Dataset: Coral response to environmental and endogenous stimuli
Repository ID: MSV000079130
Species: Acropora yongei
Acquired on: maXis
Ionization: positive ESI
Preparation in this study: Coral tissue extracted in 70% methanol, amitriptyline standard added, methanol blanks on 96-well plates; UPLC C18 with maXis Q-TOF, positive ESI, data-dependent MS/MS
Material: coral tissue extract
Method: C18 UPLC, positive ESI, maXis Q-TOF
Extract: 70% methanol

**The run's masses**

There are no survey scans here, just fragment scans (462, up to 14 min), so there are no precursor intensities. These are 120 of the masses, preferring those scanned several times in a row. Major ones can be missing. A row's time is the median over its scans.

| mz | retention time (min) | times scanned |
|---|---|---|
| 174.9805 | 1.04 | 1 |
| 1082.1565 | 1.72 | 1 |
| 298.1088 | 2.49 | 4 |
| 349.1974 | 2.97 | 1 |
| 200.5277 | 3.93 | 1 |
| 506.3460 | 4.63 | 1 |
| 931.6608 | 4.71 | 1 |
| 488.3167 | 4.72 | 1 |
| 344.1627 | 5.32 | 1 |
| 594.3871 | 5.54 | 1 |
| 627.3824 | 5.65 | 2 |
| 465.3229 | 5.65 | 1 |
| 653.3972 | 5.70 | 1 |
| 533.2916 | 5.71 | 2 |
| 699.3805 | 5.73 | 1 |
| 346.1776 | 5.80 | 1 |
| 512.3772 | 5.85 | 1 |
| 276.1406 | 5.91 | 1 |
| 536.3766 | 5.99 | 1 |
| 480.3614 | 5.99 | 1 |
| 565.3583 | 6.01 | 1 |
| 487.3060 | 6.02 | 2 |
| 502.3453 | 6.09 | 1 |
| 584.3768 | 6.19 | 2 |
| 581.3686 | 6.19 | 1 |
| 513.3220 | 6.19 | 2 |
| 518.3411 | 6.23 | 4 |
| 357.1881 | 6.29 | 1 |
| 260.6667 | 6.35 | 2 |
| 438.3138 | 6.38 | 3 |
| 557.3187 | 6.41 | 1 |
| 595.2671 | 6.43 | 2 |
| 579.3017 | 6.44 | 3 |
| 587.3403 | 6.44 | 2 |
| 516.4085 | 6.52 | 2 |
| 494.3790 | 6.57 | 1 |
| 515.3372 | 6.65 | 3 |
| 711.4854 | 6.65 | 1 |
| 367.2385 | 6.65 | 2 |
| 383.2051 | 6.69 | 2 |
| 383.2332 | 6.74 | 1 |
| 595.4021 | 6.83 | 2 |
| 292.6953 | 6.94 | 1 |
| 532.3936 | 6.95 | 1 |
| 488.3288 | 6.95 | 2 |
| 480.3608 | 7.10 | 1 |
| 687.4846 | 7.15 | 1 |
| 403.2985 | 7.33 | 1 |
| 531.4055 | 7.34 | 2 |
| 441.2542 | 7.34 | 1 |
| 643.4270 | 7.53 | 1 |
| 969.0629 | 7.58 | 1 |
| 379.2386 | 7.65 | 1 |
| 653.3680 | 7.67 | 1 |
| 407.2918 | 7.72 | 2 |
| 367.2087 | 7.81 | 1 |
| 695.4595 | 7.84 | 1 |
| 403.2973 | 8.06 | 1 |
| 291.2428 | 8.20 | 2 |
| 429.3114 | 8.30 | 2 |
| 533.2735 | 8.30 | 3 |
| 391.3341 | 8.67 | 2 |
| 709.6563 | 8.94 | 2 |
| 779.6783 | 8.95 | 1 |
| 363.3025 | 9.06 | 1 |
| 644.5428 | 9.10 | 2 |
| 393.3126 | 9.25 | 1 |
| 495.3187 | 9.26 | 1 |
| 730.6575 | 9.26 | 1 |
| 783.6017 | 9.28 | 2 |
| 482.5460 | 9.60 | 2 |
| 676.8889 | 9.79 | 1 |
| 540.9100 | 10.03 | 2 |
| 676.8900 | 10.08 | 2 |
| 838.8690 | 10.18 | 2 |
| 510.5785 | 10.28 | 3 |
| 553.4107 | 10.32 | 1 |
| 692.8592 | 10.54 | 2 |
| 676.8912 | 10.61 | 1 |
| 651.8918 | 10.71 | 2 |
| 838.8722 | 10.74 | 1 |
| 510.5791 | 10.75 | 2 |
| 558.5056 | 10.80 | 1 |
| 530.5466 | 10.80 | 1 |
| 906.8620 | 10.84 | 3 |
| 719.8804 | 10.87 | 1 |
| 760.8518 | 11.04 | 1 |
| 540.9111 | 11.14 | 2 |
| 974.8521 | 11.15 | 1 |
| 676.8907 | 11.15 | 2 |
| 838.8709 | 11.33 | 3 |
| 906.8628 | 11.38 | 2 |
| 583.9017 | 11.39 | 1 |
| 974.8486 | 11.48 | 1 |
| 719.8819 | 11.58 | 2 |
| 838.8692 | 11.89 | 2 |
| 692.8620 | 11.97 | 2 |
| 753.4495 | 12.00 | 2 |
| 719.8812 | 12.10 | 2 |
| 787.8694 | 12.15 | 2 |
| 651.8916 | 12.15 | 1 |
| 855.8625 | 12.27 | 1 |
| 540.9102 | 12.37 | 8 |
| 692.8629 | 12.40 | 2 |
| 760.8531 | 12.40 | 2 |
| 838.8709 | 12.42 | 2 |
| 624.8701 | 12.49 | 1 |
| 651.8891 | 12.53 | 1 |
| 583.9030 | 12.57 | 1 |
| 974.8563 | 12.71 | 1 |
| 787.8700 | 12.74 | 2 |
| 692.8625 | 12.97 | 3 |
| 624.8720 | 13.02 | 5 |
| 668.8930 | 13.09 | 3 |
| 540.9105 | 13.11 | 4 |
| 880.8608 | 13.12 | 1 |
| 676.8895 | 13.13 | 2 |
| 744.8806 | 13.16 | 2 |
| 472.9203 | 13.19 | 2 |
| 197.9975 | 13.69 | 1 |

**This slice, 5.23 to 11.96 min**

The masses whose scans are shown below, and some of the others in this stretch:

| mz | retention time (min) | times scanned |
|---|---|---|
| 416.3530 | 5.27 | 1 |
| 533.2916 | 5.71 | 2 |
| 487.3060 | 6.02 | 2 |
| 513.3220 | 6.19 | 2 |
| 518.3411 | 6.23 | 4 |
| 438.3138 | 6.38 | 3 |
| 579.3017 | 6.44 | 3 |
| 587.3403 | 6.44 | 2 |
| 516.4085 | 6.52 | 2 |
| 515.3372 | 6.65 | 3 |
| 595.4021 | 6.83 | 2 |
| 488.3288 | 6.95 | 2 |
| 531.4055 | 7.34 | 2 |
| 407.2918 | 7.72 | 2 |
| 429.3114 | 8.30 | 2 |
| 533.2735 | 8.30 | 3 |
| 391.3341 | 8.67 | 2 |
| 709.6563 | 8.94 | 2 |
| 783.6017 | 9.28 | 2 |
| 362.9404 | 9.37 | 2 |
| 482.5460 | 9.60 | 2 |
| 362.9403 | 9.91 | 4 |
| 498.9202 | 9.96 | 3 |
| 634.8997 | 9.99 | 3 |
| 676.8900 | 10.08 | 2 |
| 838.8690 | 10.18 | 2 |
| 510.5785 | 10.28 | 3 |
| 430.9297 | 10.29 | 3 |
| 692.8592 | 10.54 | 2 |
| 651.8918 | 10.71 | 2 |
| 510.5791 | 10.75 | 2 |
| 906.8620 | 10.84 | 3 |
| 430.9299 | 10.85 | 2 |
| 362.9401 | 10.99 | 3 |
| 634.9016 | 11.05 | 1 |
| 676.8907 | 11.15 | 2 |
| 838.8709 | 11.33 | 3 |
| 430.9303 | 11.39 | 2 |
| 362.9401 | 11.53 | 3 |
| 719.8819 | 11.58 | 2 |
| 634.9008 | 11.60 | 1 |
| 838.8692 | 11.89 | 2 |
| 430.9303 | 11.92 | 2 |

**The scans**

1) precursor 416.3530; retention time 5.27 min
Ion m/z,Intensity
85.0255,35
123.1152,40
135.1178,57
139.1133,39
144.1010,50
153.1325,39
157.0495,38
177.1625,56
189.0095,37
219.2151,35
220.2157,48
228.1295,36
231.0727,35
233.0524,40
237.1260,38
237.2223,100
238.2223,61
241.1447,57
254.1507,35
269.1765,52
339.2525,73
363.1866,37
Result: Tentative composition C27H46NO2+. Some main peaks are unassigned, so the spectrum may be mixed.

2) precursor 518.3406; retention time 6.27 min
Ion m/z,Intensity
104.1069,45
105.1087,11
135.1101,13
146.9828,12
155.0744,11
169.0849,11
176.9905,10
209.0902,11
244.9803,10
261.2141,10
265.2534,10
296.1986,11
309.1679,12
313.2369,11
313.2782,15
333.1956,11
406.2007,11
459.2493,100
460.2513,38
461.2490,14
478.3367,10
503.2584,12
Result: Tentative composition C23H52NO9S+. This spectrum alone may not be enough to confirm it.

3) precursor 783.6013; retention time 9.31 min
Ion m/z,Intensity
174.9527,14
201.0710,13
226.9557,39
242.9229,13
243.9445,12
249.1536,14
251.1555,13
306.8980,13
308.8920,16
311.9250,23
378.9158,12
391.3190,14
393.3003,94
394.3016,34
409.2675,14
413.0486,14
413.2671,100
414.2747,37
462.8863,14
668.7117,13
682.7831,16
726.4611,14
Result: Tentative composition C44H84N2O7P+. Another ion of the same compound would help confirm this.

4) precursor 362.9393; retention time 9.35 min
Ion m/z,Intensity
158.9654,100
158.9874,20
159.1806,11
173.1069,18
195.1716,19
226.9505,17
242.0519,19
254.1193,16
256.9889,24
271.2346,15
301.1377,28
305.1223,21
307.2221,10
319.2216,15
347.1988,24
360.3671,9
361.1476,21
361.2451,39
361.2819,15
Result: Reads as inorganic or metal-containing ion. A better scan would help confirm this. Estimated probability 0.75.

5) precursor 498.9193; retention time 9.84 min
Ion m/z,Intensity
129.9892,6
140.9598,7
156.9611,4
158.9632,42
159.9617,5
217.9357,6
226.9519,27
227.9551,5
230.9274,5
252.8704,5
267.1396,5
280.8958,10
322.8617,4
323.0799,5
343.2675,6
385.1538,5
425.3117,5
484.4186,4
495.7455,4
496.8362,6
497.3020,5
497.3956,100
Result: Reads as inorganic or metal-containing ion. A better scan would help confirm this. Estimated probability 0.72.

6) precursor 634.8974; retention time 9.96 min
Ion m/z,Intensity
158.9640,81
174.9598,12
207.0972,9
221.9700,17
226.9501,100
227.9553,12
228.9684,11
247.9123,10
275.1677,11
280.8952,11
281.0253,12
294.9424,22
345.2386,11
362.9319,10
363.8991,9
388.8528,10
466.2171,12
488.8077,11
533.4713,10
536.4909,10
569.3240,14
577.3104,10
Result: Reads as inorganic or metal-containing ion. A better scan would help confirm this. Estimated probability 0.78.

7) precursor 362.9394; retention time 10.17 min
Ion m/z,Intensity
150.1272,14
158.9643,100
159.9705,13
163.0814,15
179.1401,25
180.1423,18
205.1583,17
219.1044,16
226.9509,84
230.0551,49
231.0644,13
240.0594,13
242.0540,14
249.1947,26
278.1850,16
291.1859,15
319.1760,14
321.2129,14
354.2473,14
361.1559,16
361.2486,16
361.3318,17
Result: Reads as inorganic or metal-containing ion. A better scan would help confirm this. Estimated probability 0.73.

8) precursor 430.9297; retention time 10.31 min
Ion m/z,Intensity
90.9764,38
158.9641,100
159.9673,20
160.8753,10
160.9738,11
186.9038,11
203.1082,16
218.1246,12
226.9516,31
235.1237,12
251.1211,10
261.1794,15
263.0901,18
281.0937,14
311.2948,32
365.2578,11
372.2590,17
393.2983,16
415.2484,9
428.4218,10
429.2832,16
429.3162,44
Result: Reads as inorganic or metal-containing ion. A better scan would help confirm this. Estimated probability 0.75.

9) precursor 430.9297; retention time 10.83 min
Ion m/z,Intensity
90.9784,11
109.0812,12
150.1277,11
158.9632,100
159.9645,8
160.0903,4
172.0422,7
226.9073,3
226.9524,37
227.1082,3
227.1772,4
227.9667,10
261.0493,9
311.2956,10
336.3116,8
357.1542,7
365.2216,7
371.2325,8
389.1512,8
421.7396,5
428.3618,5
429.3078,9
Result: Reads as inorganic or metal-containing ion. A better scan would help confirm this. Estimated probability 0.69.

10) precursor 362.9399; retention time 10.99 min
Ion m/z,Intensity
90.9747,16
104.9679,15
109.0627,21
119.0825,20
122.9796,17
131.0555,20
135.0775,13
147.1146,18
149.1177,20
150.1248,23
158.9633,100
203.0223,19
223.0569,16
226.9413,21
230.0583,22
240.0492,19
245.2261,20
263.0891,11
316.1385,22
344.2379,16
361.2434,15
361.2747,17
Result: Reads as inorganic or metal-containing ion. A better scan would help confirm this. Estimated probability 0.72.

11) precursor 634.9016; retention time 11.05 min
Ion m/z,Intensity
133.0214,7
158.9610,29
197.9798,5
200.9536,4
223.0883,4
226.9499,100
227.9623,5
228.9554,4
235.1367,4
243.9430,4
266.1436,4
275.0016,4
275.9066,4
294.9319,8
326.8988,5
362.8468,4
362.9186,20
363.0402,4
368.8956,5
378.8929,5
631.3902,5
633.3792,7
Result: Reads as inorganic or metal-containing ion. A better scan would help confirm this. Estimated probability 0.78.

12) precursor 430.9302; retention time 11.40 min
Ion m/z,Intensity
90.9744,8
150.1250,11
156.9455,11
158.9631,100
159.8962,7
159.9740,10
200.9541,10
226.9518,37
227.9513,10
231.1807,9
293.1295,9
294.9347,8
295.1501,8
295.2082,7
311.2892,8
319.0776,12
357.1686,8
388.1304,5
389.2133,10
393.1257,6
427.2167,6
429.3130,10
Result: Reads as inorganic or metal-containing ion. A better scan would help confirm this. Estimated probability 0.66.

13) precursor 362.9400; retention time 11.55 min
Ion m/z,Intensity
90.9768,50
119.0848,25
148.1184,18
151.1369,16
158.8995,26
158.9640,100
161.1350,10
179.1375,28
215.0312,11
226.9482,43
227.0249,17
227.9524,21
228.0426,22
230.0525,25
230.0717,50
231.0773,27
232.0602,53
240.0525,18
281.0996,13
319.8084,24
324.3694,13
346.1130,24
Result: Reads as inorganic or metal-containing ion. A better scan would help confirm this. Estimated probability 0.69.

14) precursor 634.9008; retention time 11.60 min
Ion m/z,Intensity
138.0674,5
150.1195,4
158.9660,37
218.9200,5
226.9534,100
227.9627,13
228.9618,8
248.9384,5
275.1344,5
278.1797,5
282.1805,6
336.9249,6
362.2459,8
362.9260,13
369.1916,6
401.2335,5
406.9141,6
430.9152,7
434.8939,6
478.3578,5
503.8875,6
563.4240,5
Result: Reads as inorganic or metal-containing ion. A better scan would help confirm this. Estimated probability 0.78.

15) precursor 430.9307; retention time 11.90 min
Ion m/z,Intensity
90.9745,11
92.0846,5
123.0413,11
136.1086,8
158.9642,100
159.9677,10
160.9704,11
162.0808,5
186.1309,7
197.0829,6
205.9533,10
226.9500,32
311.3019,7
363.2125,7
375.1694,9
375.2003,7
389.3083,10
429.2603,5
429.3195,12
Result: Reads as inorganic or metal-containing ion. A better scan would help confirm this. Estimated probability 0.71.

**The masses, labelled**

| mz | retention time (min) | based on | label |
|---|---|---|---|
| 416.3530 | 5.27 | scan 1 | tentatively C27H46NO2+ (the spectrum may be mixed) |
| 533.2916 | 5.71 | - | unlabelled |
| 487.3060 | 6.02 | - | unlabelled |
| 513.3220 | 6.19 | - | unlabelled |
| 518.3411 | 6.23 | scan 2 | tentatively C23H52NO9S+ |
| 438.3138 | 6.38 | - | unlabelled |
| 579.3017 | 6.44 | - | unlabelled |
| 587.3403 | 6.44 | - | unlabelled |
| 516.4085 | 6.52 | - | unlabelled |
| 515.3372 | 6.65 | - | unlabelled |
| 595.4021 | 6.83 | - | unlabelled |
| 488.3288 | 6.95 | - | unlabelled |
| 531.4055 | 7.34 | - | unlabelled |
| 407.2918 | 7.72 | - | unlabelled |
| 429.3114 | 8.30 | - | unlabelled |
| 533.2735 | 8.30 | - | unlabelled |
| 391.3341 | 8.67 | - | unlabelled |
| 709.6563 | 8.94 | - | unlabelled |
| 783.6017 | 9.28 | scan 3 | tentatively C44H84N2O7P+ |
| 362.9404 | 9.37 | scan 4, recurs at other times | probably an inorganic or metal-containing ion (perhaps background, or a peak's tail) |
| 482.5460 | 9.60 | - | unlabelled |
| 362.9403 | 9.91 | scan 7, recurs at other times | probably an inorganic or metal-containing ion (perhaps background, or a peak's tail) |
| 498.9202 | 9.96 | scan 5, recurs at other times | probably an inorganic or metal-containing ion (perhaps background, or a peak's tail) |
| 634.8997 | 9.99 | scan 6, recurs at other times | probably an inorganic or metal-containing ion (perhaps background, or a peak's tail) |
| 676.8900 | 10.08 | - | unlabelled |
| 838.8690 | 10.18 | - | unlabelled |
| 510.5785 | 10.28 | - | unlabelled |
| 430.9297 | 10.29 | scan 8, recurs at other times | probably an inorganic or metal-containing ion (perhaps background, or a peak's tail) |
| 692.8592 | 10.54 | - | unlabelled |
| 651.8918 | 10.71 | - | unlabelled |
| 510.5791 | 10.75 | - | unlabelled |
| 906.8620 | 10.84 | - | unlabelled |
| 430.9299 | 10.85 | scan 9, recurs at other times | probably an inorganic or metal-containing ion (perhaps background, or a peak's tail) |
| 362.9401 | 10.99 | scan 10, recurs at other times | probably an inorganic or metal-containing ion (perhaps background, or a peak's tail) |
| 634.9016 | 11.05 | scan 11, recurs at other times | probably an inorganic or metal-containing ion (perhaps background, or a peak's tail) |
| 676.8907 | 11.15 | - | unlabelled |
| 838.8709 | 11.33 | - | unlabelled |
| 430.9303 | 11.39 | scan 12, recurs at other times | probably an inorganic or metal-containing ion (perhaps background, or a peak's tail) |
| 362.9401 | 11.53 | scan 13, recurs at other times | probably an inorganic or metal-containing ion (perhaps background, or a peak's tail) |
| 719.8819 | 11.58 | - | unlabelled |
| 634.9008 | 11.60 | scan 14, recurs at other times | probably an inorganic or metal-containing ion (perhaps background, or a peak's tail) |
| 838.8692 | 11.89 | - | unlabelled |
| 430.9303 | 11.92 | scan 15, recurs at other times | probably an inorganic or metal-containing ion (perhaps background, or a peak's tail) |